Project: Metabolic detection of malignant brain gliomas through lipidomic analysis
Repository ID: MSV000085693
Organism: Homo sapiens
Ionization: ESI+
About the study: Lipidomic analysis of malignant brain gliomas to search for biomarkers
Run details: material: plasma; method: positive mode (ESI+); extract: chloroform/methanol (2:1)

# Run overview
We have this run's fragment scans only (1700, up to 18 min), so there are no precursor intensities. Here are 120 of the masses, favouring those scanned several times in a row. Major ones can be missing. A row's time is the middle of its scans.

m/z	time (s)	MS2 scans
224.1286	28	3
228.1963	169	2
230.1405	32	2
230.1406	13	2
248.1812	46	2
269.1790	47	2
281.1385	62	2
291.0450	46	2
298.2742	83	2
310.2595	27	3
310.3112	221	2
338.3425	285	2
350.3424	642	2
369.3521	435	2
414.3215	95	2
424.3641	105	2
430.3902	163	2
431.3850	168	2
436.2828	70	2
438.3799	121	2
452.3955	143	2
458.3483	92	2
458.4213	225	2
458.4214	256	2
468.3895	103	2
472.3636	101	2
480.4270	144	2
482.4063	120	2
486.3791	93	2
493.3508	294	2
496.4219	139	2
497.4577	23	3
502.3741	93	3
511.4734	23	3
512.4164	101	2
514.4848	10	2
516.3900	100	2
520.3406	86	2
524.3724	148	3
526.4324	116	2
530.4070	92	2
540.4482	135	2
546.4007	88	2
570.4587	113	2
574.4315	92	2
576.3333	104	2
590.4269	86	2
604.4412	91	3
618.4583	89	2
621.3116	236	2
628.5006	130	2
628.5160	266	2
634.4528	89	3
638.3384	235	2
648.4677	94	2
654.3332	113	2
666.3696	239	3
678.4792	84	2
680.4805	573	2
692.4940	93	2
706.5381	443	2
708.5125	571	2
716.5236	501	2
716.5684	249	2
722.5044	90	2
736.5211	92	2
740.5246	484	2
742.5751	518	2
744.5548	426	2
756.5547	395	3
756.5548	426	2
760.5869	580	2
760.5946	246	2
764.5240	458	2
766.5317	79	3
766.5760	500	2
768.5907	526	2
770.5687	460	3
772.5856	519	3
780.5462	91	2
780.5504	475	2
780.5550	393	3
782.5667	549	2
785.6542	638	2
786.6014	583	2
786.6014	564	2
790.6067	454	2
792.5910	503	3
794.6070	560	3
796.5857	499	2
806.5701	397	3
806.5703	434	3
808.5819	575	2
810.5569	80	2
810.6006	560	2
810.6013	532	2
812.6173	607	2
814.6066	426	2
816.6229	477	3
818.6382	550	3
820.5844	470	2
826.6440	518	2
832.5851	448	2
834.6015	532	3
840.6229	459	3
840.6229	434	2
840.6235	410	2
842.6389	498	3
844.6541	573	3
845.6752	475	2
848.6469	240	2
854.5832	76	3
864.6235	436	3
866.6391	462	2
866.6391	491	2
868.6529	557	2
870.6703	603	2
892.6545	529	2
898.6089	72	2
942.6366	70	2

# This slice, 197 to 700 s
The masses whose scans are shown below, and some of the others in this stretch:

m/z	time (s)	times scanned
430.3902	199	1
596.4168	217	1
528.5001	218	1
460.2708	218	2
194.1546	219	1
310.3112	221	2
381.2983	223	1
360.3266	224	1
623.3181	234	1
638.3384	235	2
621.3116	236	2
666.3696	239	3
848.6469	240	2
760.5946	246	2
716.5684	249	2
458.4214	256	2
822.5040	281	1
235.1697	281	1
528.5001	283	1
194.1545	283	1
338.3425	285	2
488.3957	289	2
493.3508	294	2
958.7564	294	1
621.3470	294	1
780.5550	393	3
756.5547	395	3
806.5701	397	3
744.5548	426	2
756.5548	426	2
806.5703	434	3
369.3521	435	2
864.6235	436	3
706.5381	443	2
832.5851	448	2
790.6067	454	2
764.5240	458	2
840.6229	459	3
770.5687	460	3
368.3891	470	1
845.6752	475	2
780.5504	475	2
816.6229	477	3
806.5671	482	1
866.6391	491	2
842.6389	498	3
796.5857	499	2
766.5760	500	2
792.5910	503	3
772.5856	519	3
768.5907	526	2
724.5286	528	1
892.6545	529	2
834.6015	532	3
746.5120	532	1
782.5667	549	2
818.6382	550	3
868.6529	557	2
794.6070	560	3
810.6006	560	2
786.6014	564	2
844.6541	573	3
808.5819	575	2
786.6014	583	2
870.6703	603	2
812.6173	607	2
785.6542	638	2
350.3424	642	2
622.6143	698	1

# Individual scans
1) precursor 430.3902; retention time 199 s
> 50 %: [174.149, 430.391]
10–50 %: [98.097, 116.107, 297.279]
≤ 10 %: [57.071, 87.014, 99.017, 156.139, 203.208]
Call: Ion C25H52NO4+, likely [M+H]+ of C25H51NO4; structure open. Estimated probability 0.90. Class: Fatty Acyls. This scan alone may not settle the call.
Peak assignments: m/z 430.391 C25H52NO4+ precursor | m/z 297.279 C19H37O2+ | m/z 174.149 C9H20NO2+ | m/z 156.139 C9H18NO+ | m/z 116.107 C6H14NO+ | m/z 98.097 C6H12N+ | m/z 57.071 C4H9+
Possible structures for C25H51NO4 [M+H]+ (probability): CCCCCCCCCCCCCCCC(=O)OC(C)CN(CC(C)O)CC(C)O (in silico) 17% | something else 83%

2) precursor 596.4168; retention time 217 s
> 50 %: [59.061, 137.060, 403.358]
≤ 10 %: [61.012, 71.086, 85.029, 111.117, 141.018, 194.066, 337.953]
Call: Ion C33H58NO8+, likely [M+NH4]+ of C33H54O8; structure open. Estimated probability 0.93.
Peak assignments: m/z 403.358 C27H47O2+ | m/z 141.018 C6H5O4+ | m/z 137.060 C8H9O2+ | m/z 111.117 C8H15+ | m/z 85.029 C4H5O2+ | m/z 71.086 C5H11+

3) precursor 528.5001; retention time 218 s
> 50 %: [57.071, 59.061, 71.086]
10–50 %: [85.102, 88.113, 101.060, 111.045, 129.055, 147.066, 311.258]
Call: Ion C32H66NO4+, likely [M+NH4]+ of C32H62O4; structure open. Estimated probability 0.91. Class: Fatty Acyls.
Peak assignments: m/z 147.066 C6H11O4+ | m/z 129.055 C6H9O3+ | m/z 111.045 C6H7O2+ | m/z 101.060 C5H9O2+ | m/z 85.102 C6H13+ | m/z 71.086 C5H11+ | m/z 57.071 C4H9+
Possible structures for C32H62O4 [M+NH4]+ (probability): bis(11-methyldodecyl) hexanedioate, CC(C)CCCCCCCCCCOC(=O)CCCCC(=O)OCCCCCCCCCCC(C)C 16% | ditridecyl hexanedioate, CCCCCCCCCCCCCOC(=O)CCCCC(=O)OCCCCCCCCCCCCC 12% | something else 72%

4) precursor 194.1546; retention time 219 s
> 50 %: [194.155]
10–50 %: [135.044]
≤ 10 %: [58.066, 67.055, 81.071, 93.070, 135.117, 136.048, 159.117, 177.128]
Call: Ion C12H20NO+, likely [M+H]+ of C12H19NO; structure open.

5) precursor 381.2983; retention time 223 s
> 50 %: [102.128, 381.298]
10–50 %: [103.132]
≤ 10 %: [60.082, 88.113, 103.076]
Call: Small ions: 102.128 C6H16N+, 88.113 C5H14N+. No confident formula. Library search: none.

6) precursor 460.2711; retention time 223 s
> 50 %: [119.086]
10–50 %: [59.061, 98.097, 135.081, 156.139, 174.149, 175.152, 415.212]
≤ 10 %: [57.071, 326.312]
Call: Small ions: 119.086 C9H11+, 98.097 C6H12N+, 59.061 C2H7N2+. Ranked ion formulas (unconfirmed): C27H34N5O2+, score 0.09. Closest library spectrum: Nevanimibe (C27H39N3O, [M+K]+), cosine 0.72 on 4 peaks; too weak to name it.

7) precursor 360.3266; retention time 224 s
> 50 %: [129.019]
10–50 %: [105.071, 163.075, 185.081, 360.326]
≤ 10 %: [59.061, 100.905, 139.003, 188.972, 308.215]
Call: Ion formula C24H42NO+; adduct and structure open. Some main peaks are unassigned, so the spectrum may be mixed.

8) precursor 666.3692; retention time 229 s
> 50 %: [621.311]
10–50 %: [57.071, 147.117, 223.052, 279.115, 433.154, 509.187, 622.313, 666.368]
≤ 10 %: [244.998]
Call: Small ions: 147.117 C11H15+, 57.071 C4H9+. No confident formula. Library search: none.

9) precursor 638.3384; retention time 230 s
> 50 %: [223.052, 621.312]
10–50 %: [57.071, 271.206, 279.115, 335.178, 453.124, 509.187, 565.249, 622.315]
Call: Tentatively CC(C)(C)c1ccc(OP2OCC3(CO2)COP(=O)(Oc2ccc(C(C)(C)C)cc2C(C)(C)C)OC3)c(C(C)(C)C)c1 (C33H50O7P2, [M+NH4]+). Estimated probability 0.55.
Peak assignments: m/z 621.312 C33H51O7P2+ (loss of NH3) | m/z 565.249 C29H43O7P2+ (loss of C4H11N) | m/z 509.187 C25H35O7P2+ | m/z 453.124 C21H27O7P2+ | m/z 279.115 C15H20O3P+ | m/z 271.206 C19H27O+ | m/z 223.052 C11H12O3P+ | m/z 57.071 C4H9+
Possible structures for C33H50O7P2 [M+NH4]+ (probability): CC(C)(C)c1ccc(OP2OCC3(CO2)COP(=O)(Oc2ccc(C(C)(C)C)cc2C(C)(C)C)OC3)c(C(C)(C)C)c1 55% | something else 45%

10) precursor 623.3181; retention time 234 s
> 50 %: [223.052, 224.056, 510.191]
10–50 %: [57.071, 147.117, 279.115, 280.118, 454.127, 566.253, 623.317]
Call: Ion C33H51O7P2+, likely [M+H]+ of C33H50O7P2; structure open. The selected precursor is its M+2 isotope peak. Estimated probability 0.82.

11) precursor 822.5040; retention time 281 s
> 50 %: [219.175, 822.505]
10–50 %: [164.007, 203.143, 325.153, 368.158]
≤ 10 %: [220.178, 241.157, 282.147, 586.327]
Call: Ion C48H69N3NaO7+, likely [M+Na]+ of C48H69N3O7; structure open. Another ion of the same compound would help confirm this. Estimated probability 0.72.
Peak assignments: m/z 822.505 C48H69N3NaO7+ precursor | m/z 586.327 C33H45N3NaO5+ | m/z 325.153 C17H22N2NaO3+ | m/z 241.157 C15H22NaO+ | m/z 219.175 C15H23O+ | m/z 203.143 C12H17N3+• | m/z 164.007 C4H3N3NaO3+

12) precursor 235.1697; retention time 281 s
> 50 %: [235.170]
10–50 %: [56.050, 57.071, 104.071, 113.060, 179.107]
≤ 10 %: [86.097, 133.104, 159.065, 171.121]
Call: Precursor loses C4H8 to 179.107. Small ions: 113.060 C6H9O2+, 86.097 C5H12N+, 57.071 C4H9+, 56.050 C3H6N+. No confident formula. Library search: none.

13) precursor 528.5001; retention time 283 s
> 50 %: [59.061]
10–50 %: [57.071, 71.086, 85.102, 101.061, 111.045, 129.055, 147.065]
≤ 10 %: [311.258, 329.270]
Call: Ion C32H66NO4+, likely [M+NH4]+ of C32H62O4; structure open. Estimated probability 0.91. Class: Fatty Acyls.
Peak assignments: m/z 329.270 C19H37O4+ | m/z 147.065 C6H11O4+ | m/z 129.055 C6H9O3+ | m/z 111.045 C6H7O2+ | m/z 101.061 C5H9O2+ | m/z 85.102 C6H13+ | m/z 71.086 C5H11+ | m/z 57.071 C4H9+
Possible structures for C32H62O4 [M+NH4]+ (probability): bis(11-methyldodecyl) hexanedioate, CC(C)CCCCCCCCCCOC(=O)CCCCC(=O)OCCCCCCCCCCC(C)C 16% | ditridecyl hexanedioate, CCCCCCCCCCCCCOC(=O)CCCCC(=O)OCCCCCCCCCCCCC 12% | something else 72%

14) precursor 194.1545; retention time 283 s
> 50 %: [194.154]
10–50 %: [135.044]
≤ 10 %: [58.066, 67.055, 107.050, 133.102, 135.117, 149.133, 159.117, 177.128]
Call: Ion C12H20NO+, likely [M+H]+ of C12H19NO; structure open.

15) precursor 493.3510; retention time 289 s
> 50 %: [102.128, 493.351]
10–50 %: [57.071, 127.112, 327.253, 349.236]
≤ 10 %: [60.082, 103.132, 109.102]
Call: Ion formula C27H50NaO6+; adduct and structure open. Estimated probability 1.00. Class: Glycerolipids.
Peak assignments: m/z 493.351 C27H50NaO6+ precursor | m/z 349.236 C19H34NaO4+ | m/z 327.253 C17H36NaO4+ | m/z 127.112 C8H15O+ | m/z 109.102 C8H13+ | m/z 57.071 C4H9+

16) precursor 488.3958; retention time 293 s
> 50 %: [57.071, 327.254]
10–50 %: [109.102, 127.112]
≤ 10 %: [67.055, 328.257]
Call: Ion formula probably C27H54NO6+.
Peak assignments: m/z 327.254 C19H35O4+ | m/z 127.112 C8H15O+ | m/z 109.102 C8H13+ | m/z 67.055 C5H7+ | m/z 57.071 C4H9+

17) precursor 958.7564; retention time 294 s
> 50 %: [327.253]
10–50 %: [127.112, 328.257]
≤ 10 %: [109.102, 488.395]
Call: Ion formula probably C54H104NO12+.
Peak assignments: m/z 488.395 C27H54NO6+ | m/z 327.253 C19H35O4+ | m/z 127.112 C8H15O+ | m/z 109.102 C8H13+

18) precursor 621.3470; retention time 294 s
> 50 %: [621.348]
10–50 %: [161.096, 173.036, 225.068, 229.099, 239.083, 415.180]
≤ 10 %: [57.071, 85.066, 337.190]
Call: Small ions: 85.066 C5H9O+, 57.071 C4H9+. No confident formula. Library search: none.

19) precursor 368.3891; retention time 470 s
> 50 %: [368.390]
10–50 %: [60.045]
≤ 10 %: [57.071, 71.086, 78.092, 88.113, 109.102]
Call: Ion C24H50NO+, likely [M+H]+ of C24H49NO; structure open. Estimated probability 0.74.
Peak assignments: m/z 368.390 C24H50NO+ precursor | m/z 109.102 C8H13+ | m/z 88.113 C5H14N+ | m/z 71.086 C5H11+ | m/z 60.045 C2H6NO+ | m/z 57.071 C4H9+
Possible structures for C24H49NO [M+H]+ (probability): N-docosylacetamide, CCCCCCCCCCCCCCCCCCCCCCNC(C)=O 50% | something else 50%

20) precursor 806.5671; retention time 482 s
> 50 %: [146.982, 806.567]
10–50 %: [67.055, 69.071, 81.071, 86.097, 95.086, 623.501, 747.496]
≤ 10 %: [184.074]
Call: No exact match. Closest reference: PC 36:2 ([M+Na]+ 808.5827), shifted by -2.0157 (-H2). So [M+Na]+ of C44H82NO8P. The formula is firmer than the structure.
Peak assignments: m/z 806.567 C44H82NNaO8P+ precursor | m/z 146.982 C2H5NaO4P+ | m/z 95.086 C7H11+ | m/z 86.097 C5H12N+ | m/z 81.071 C6H9+

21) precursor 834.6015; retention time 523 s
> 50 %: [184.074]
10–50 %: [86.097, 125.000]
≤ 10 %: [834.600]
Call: Lipid PC 40:6 (C48H84NO8P, [M+H]+); chains and positions are not fixed. This scan alone may not settle the call. Estimated probability 0.92.
Peak assignments: m/z 834.600 C48H85NO8P+ precursor | m/z 184.074 C5H15NO4P+ | m/z 125.000 C2H6O4P+ | m/z 86.097 C5H12N+

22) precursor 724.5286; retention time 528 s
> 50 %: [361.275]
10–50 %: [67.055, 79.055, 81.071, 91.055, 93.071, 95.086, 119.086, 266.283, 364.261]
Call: Ion formula C41H75NO7P+; adduct and structure open. Estimated probability 1.00.
Peak assignments: m/z 364.261 C22H36O4+• | m/z 361.275 C23H37O3+ | m/z 119.086 C9H11+ | m/z 95.086 C7H11+ | m/z 93.071 C7H9+ | m/z 91.055 C7H7+ | m/z 81.071 C6H9+ | m/z 79.055 C6H7+ | m/z 67.055 C5H7+

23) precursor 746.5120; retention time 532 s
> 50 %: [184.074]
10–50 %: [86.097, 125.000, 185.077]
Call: Ion formula C41H74NNaO7P+; adduct and structure open. Estimated probability 0.96. Class: Glycerophospholipids. Another ion of the same compound would help confirm this.
Peak assignments: m/z 86.097 C5H12N+

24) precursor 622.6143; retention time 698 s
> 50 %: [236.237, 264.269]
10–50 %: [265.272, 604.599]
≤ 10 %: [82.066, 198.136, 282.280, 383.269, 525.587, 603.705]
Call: Fragments are those of a ceramide. Mass fits Cer 40:1;O2, C40H79NO3, as [M+H]+.
Peak assignments: m/z 282.280 C18H36NO+ | m/z 82.066 C5H8N+

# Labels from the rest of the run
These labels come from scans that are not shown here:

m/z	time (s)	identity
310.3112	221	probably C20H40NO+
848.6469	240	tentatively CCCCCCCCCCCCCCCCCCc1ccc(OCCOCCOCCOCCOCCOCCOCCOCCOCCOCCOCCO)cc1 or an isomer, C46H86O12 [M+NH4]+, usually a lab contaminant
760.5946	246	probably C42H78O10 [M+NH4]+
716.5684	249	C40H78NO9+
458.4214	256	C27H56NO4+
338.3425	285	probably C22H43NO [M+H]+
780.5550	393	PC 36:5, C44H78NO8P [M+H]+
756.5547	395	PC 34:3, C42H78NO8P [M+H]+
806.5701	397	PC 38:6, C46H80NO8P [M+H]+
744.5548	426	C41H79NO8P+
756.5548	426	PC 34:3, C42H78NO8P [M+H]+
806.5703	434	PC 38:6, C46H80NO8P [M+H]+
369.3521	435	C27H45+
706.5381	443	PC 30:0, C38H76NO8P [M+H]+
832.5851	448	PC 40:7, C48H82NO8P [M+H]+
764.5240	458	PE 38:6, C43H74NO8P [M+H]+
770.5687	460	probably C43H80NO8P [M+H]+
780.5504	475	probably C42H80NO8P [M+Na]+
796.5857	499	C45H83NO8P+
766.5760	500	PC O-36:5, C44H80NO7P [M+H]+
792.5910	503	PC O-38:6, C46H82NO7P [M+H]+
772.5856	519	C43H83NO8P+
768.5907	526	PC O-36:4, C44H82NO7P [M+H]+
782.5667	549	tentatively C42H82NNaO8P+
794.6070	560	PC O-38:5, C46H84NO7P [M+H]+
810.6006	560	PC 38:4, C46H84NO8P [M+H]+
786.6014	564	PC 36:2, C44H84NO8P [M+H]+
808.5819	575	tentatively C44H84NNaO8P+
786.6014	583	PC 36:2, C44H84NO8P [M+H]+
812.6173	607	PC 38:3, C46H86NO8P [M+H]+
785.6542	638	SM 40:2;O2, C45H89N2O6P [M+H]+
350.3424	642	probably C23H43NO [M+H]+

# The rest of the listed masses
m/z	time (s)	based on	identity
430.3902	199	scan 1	probably C25H51NO4 [M+H]+
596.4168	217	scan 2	probably C33H54O8 [M+NH4]+
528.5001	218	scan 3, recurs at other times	probably C32H62O4 [M+NH4]+ (perhaps background, or a peak's tail)
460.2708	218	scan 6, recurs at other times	unknown (perhaps background, or a peak's tail)
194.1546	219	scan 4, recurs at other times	probably C12H19NO [M+H]+ (perhaps background, or a peak's tail)
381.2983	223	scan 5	unknown
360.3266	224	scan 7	probably C24H42NO+ (the spectrum may be mixed)
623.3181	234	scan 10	perhaps an isotope peak of C33H51O7P2+
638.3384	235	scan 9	tentatively CC(C)(C)c1ccc(OP2OCC3(CO2)COP(=O)(Oc2ccc(C(C)(C)C)cc2C(C)(C)C)OC3)c(C(C)(C)C)c1, C33H50O7P2 [M+NH4]+, usually a lab contaminant
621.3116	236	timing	probably [M+H]+ of the molecule that gives 638.3384 (C33H50O7P2), usually a lab contaminant
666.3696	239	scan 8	unknown
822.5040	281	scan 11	probably C48H69N3O7 [M+Na]+
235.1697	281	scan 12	unknown
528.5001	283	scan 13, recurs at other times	probably C32H62O4 [M+NH4]+ (perhaps background, or a peak's tail)
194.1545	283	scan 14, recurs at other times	probably C12H19NO [M+H]+ (perhaps background, or a peak's tail)
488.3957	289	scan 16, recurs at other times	tentatively C27H54NO6+ (perhaps background, or a peak's tail)
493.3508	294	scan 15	C27H50NaO6+
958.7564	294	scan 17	tentatively C54H104NO12+
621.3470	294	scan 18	unknown
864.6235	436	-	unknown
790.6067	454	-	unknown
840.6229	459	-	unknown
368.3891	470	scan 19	probably C24H49NO [M+H]+
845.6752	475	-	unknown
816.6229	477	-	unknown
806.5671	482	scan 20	probably C44H82NO8P [M+Na]+
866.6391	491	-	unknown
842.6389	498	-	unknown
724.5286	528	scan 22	C41H75NO7P+
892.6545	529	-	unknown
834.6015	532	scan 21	likely PC 40:6, C48H84NO8P [M+H]+
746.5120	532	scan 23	probably C41H74NNaO7P+
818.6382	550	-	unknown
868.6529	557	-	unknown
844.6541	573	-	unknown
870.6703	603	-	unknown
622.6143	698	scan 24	Cer 40:1;O2, C40H79NO3 [M+H]+

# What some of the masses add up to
- At 235 s, 2 masses probably come from one molecule, tentatively CC(C)(C)c1ccc(OP2OCC3(CO2)COP(=O)(Oc2ccc(C(C)(C)C)cc2C(C)(C)C)OC3)c(C(C)(C)C)c1 (C33H50O7P2), usually a lab contaminant: 638.3384 [M+NH4]+ and 621.3116 [M+H]+.